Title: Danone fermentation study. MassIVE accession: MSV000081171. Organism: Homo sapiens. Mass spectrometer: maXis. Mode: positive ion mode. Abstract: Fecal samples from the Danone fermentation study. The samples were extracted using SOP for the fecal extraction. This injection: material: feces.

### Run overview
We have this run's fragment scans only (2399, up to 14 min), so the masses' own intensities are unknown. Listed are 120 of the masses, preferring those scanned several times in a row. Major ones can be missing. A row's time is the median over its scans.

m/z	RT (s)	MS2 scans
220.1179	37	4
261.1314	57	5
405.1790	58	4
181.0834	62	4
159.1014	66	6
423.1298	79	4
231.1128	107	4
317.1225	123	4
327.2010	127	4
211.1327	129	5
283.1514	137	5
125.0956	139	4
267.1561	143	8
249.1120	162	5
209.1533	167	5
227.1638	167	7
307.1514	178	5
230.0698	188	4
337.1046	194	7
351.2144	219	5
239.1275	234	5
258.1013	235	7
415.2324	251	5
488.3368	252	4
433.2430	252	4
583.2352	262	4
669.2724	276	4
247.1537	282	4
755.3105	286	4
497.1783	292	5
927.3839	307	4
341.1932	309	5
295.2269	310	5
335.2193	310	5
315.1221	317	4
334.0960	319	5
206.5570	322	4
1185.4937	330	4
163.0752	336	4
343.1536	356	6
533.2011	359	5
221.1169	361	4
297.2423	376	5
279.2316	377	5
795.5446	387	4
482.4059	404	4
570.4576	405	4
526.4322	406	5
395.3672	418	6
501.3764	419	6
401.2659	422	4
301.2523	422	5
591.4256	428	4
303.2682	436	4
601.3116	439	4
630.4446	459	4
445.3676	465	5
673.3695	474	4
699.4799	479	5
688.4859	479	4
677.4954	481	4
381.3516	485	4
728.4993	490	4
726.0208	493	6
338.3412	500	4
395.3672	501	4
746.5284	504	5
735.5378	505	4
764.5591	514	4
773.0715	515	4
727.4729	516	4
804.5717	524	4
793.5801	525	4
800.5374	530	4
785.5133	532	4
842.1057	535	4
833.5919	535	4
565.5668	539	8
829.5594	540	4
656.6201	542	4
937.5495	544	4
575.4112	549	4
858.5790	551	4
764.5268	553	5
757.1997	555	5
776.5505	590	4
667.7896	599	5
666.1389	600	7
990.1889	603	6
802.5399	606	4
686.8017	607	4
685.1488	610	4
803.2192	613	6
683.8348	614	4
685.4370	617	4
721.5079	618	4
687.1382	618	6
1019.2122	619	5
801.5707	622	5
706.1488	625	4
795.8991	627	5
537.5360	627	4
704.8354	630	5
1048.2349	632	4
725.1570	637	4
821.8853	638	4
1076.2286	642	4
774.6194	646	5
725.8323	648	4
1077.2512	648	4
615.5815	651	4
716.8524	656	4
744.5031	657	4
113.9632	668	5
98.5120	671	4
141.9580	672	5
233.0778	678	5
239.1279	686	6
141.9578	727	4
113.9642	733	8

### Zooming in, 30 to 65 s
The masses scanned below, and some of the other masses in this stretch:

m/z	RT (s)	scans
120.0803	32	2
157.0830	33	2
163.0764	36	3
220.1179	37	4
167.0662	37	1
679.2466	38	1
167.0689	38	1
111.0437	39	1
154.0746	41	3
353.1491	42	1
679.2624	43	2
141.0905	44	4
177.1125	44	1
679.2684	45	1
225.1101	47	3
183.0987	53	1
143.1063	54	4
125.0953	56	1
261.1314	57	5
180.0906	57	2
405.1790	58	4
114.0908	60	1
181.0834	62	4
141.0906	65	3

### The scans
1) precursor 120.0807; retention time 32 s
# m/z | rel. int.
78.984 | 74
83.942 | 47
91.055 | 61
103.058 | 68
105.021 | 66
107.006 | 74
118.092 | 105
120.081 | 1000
Tentative composition C8H10N+.

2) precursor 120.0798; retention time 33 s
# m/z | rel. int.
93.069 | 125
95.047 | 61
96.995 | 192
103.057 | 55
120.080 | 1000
Ion formula C8H10N+; adduct and structure open.

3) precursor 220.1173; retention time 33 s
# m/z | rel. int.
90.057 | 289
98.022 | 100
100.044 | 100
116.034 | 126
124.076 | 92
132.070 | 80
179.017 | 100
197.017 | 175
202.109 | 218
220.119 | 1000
Ion formula C9H18NO5+; adduct and structure open.

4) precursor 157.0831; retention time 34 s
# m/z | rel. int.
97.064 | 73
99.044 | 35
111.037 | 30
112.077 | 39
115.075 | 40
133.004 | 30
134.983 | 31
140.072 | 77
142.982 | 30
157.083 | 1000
Fragments with one fitting formula: 99.044 C5H7O2+. Formula: undetermined. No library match.

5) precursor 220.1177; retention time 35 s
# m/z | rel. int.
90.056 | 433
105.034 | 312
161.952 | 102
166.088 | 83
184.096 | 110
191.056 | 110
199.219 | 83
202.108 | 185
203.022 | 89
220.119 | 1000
Ion formula C9H18NO5+; adduct and structure open.

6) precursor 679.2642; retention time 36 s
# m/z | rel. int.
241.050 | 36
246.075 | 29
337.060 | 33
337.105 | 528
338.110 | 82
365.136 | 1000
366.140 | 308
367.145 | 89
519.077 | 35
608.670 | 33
Ranked ion formulas (unconfirmed): C39H39N2O9+, score 0.08. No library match.

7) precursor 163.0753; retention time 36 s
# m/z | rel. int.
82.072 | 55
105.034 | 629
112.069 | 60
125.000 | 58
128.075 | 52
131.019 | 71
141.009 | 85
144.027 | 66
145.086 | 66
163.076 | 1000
Ion formula C10H11O2+; adduct and structure open. This scan alone may not settle the call. Confidence 0.98.
Possible structures (probability): Benzoylacetone, CC(=O)CC(=O)c1ccccc1 as [M+H]+ (27%); Allyl benzoate, C=CCOC(=O)c1ccccc1 as [M+H]+ (12%); 3-hydroxypropyl benzoate, O=C(OCCCO)c1ccccc1 as [M+H-H2O]+ (4%); other (57%)
Assigned peaks: 105.034 C7H5O+ (C3H6O lost); 163.076 precursor

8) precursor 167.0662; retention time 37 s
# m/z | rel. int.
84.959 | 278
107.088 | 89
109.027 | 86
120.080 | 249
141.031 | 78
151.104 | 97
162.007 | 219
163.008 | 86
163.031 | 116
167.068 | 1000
Formula: undetermined. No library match.

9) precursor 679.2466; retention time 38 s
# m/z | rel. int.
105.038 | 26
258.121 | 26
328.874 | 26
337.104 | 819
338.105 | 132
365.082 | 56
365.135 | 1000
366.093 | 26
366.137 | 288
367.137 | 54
Tentative composition C35H35N8O5S+. This scan alone may not settle the call. Confidence 0.51.
Possible structures for C35H34N8O5S [M+H]+ (probability): [C-]#[N+]C(=Cc1cc2c(s1)-c1ccc(N(C)CCOC(=O)NCc3ccc(COc4nc(N)nc5nc[nH]c45)cc3)cc1C2(C)C)C(=O)OC (14%); COC(=O)C(C#N)=Cc1cc2c(s1)-c1ccc(N(C)CCOC(=O)NCc3ccc(COc4nc(N)nc5nc[nH]c45)cc3)cc1C2(C)C (6%); other (80%)

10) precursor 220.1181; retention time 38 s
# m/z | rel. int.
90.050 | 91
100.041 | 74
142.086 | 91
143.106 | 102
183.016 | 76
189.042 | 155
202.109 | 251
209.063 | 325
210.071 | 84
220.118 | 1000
Tentative composition C9H18NO5+.

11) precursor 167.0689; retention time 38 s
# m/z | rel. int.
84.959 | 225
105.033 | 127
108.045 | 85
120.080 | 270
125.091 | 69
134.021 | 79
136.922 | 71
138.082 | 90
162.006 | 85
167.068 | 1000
Likely inorganic or metal-containing ion. This scan alone may not settle the call. Confidence 0.64.

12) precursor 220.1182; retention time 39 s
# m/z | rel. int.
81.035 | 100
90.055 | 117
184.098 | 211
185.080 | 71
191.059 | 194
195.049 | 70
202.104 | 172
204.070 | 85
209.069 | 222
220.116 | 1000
Losses from the precursor: H2O + NH3 to 185.080. Fragments with one fitting formula: 90.055 C3H8NO2+. Formula: undetermined. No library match.

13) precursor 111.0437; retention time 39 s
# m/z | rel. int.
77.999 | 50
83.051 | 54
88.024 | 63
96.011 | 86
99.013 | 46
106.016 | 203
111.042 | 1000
Tentative composition C6H7O2+. This scan alone may not settle the call.

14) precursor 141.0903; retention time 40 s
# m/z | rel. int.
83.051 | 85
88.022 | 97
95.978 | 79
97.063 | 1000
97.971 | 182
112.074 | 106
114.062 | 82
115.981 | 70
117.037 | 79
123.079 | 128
Ion formula C8H13O2+; adduct and structure open. This scan alone may not settle the call. Much of the strong signal is not assigned to this ion.

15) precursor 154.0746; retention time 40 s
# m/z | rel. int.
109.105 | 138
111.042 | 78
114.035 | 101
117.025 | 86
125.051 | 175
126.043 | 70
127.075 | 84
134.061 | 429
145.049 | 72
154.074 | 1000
Losses from the precursor: C2H4 to 126.043. Formula: undetermined. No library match.

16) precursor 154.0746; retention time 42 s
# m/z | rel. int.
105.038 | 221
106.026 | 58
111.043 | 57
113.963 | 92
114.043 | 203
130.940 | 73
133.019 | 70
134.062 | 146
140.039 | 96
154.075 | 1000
Formula: undetermined. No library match.

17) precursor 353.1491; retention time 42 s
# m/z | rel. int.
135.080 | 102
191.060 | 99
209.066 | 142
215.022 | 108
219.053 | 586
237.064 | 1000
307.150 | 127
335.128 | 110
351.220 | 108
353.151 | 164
C20H21N2O4+; most likely C20H20N2O4 as [M+H]+. No structure assigned. Confidence 0.82.
Assigned peaks: 135.080 C9H11O+; 191.060 C13H7N2+; 219.053 C11H9NO4+•; 237.064 C14H9N2O2+; 353.151 precursor

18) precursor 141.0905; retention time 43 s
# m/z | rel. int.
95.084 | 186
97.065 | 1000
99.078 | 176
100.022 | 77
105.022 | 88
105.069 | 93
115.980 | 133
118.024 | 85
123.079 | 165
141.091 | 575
Ion formula C8H13O2+; adduct and structure open. This scan alone may not settle the call. Confidence 0.97.
Assigned peaks: 95.084 C7H11+ (CH2O2 lost); 97.065 C6H9O+ (C2H4O lost); 141.091 precursor

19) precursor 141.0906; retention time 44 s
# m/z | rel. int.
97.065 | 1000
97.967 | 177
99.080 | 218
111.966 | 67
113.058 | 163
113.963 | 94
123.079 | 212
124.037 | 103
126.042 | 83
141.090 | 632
Ion formula C8H13O2+; adduct and structure open. This scan alone may not settle the call. Confidence 0.95.
Assigned peaks: 97.065 C6H9O+ (C2H4O lost); 99.080 C6H11O+ (C2H2O lost); 123.079 C8H11O+ (H2O lost); 141.090 precursor

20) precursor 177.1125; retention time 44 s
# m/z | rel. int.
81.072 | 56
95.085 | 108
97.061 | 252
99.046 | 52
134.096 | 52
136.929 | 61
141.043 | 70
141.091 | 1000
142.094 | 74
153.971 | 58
C8H17O4+; most likely C8H16O4 as [M+H]+. No structure assigned. Confidence 0.93.
Assigned peaks: 95.085 C7H11+; 141.091 C8H13O2+ (2 H2O lost)

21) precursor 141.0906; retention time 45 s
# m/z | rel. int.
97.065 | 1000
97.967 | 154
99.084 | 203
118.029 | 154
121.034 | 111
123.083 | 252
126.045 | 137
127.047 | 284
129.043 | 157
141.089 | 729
Fragments with one fitting formula: 97.065 C6H9O+. Ranked ion formulas (unconfirmed): C8H13O2+, score 0.32. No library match.

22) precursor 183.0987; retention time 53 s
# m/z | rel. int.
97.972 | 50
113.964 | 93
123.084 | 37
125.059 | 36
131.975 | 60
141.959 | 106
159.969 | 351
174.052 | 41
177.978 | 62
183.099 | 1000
Likely inorganic or metal-containing ion. Confidence 0.80.

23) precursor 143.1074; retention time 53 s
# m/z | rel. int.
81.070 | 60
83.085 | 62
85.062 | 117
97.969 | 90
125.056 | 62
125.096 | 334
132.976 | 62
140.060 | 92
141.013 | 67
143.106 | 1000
Tentative composition C8H15O2+.

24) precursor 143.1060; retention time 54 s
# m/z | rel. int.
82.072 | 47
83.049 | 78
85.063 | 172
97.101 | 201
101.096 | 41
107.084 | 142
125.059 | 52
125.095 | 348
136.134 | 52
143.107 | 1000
C8H15O2+; most likely C8H14O2 as [M+H]+. No structure assigned. This scan alone may not settle the call. Confidence 0.83.
Assigned peaks: 83.049 C5H7O+ (C3H8O lost); 97.101 C7H13+ (CH2O2 lost); 101.096 C6H13O+ (C2H2O lost); 125.095 C8H13O+ (H2O lost); 143.107 precursor

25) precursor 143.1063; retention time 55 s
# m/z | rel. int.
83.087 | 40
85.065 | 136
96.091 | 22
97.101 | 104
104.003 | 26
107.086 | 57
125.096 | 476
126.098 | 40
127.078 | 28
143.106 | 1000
C8H15O2+; most likely C8H14O2 as [M+H]+. No structure assigned. This scan alone may not settle the call. Confidence 0.92.
Possible structures for C8H14O2 [M+H]+ (probability): gamma-Octanolactone, CCCCC1CCC(=O)O1 (9%); 3,6-Octanedione, CCC(=O)CCC(=O)CC (4%); 6-methylheptane-2,5-dione, CC(=O)CCC(=O)C(C)C (3%); 3-methylheptane-2,6-dione, CC(=O)CCC(C)C(C)=O (3%); 2,5-Octanedione, CCCC(=O)CCC(C)=O (3%); other (78%)
Assigned peaks: 85.065 C5H9O+ (C3H6O lost); 97.101 C7H13+ (CH2O2 lost); 107.086 C8H11+ (2 H2O lost); 125.096 C8H13O+ (H2O lost); 143.106 precursor

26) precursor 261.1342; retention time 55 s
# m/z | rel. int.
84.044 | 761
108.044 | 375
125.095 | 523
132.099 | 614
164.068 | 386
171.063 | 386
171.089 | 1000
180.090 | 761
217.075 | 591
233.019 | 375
Fragments with one fitting formula: 108.044 C6H6NO+, 84.044 C4H6NO+. Formula: undetermined. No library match.

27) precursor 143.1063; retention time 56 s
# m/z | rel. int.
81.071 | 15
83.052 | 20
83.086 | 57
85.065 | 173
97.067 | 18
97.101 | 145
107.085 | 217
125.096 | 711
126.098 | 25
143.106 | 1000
C8H15O2+; most likely C8H14O2 as [M+H]+. No structure assigned. Confidence 0.79.
Assigned peaks: 83.086 C6H11+ (C2H4O2 lost); 85.065 C5H9O+ (C3H6O lost); 97.101 C7H13+ (CH2O2 lost); 107.085 C8H11+ (2 H2O lost); 125.096 C8H13O+ (H2O lost); 143.106 precursor

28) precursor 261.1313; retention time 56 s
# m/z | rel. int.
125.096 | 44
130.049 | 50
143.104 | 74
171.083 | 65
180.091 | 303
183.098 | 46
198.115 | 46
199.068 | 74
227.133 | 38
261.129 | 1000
Tentative composition C10H22NaO6+. This ion alone may not settle the call.

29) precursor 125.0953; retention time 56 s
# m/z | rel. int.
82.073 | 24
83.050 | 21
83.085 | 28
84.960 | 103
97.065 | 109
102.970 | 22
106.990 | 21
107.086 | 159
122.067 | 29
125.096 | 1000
Ion formula C8H13O+; adduct and structure open. This scan alone may not settle the call. Confidence 0.94.
Possible structures for C8H12O [M+H]+ (probability): 2-(cyclohexen-1-yl)ethenol, OC=CC1=CCCCC1 (11%); 1-(2-methylcyclopent-2-en-1-yl)ethanone, CC(=O)C1CCC=C1C (7%); octa-3,4-dien-2-one, CCCC=C=CC(C)=O (3%); other (79%)
Assigned peaks: 83.085 C6H11+ (C2H2O lost); 97.065 C6H9O+ (C2H4 lost); 107.086 C8H11+ (H2O lost); 125.096 precursor

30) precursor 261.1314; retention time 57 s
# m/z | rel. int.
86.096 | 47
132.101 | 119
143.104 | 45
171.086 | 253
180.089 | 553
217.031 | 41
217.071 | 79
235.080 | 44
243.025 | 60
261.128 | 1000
Fragments with one fitting formula: 86.096 C5H12N+. Formula: undetermined. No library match.

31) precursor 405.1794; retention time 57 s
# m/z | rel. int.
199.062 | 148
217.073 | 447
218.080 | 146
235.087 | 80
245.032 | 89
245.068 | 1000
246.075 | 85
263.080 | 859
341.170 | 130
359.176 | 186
Tentative composition C24H25N2O4+. This scan alone may not settle the call. Confidence 0.78.
Assigned peaks: 199.062 C12H9NO2+•; 217.073 C12H11NO3+•; 218.080 C12H12NO3+; 235.087 C15H11N2O+; 245.068 C13H11NO4+•; 246.075 C13H12NO4+; 263.080 C16H11N2O2+; 359.176 C23H23N2O2+ (CH2O2 lost)

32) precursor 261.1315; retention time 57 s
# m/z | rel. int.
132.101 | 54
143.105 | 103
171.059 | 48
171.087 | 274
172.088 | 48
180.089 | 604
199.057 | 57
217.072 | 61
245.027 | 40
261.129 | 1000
Tentative composition C10H22NaO6+. This ion alone may not settle the call.

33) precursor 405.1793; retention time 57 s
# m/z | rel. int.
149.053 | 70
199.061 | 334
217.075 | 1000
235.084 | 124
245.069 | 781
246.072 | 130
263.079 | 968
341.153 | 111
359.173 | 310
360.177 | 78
Tentative composition C24H25N2O4+. This scan alone may not settle the call. Confidence 0.81.
Assigned peaks: 217.075 C15H9N2+; 235.084 C12H13NO4+•; 245.069 C16H9N2O+

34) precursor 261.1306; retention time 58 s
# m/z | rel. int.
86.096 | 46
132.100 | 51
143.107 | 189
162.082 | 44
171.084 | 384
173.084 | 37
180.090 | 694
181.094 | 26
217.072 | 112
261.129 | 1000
Tentative composition C10H22NaO6+. This ion alone may not settle the call.

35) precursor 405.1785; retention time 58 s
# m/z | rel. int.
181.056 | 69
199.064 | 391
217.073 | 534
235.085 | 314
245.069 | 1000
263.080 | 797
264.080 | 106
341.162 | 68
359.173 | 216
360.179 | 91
Tentative composition C24H25N2O4+. This scan alone may not settle the call. Confidence 0.67.
Assigned peaks: 217.073 C12H11NO3+•; 235.085 C12H13NO4+•; 245.069 C16H9N2O+; 263.080 C16H11N2O2+; 359.173 C23H23N2O2+ (CH2O2 lost)

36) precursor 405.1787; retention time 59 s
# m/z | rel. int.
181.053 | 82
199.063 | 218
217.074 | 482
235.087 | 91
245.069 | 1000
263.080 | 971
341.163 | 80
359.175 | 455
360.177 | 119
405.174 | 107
Tentative composition C24H25N2O4+. This scan alone may not settle the call. Confidence 0.73.
Assigned peaks: 199.063 C12H9NO2+•; 217.074 C12H11NO3+•; 235.087 C15H11N2O+; 245.069 C16H9N2O+; 263.080 C16H11N2O2+; 341.163 C23H21N2O+ (CH2O2 + H2O lost); 359.175 C23H23N2O2+ (CH2O2 lost)

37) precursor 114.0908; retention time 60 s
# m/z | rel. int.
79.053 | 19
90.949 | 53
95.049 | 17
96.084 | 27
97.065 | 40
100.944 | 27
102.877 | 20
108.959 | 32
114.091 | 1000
Likely inorganic or metal-containing ion. Confidence 0.80.

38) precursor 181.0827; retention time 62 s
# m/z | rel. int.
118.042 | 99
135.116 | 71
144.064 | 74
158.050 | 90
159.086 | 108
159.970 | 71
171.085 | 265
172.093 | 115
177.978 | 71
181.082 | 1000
Formula: undetermined. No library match.

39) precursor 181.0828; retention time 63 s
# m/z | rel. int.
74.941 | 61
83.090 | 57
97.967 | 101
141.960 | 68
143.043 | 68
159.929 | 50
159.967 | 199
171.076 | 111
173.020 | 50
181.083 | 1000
Likely inorganic or metal-containing ion. This scan alone may not settle the call. Confidence 0.72.

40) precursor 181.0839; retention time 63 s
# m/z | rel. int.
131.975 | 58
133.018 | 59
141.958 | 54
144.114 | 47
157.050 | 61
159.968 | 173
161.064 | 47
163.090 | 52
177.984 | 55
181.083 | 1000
Likely inorganic or metal-containing ion. This scan alone may not settle the call. Confidence 0.78.

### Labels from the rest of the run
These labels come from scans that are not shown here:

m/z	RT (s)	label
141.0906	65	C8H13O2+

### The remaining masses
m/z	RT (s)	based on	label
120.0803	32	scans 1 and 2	tentatively C8H10N+
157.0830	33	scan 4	unlabelled
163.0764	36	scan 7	probably C10H11O2+
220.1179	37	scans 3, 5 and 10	probably C9H18NO5+
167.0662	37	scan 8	unlabelled
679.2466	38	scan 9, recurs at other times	tentatively C35H35N8O5S+ (perhaps background, or a peak's tail)
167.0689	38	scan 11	probably an inorganic or metal-containing ion
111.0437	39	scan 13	tentatively C6H7O2+
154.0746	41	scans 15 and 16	unlabelled
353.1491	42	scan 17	probably C20H20N2O4 [M+H]+
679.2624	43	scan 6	unlabelled
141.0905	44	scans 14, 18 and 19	probably C8H13O2+ (the spectrum may be mixed)
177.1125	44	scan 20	probably C8H16O4 [M+H]+
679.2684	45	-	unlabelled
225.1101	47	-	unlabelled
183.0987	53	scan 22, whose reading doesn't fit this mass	unlabelled
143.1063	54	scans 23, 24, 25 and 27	probably C8H14O2 [M+H]+
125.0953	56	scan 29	probably C8H13O+
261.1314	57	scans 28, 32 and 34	tentatively C10H22NaO6+
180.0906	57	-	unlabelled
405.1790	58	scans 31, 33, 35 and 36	tentatively C24H25N2O4+
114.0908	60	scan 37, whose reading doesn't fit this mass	unlabelled
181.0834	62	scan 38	unlabelled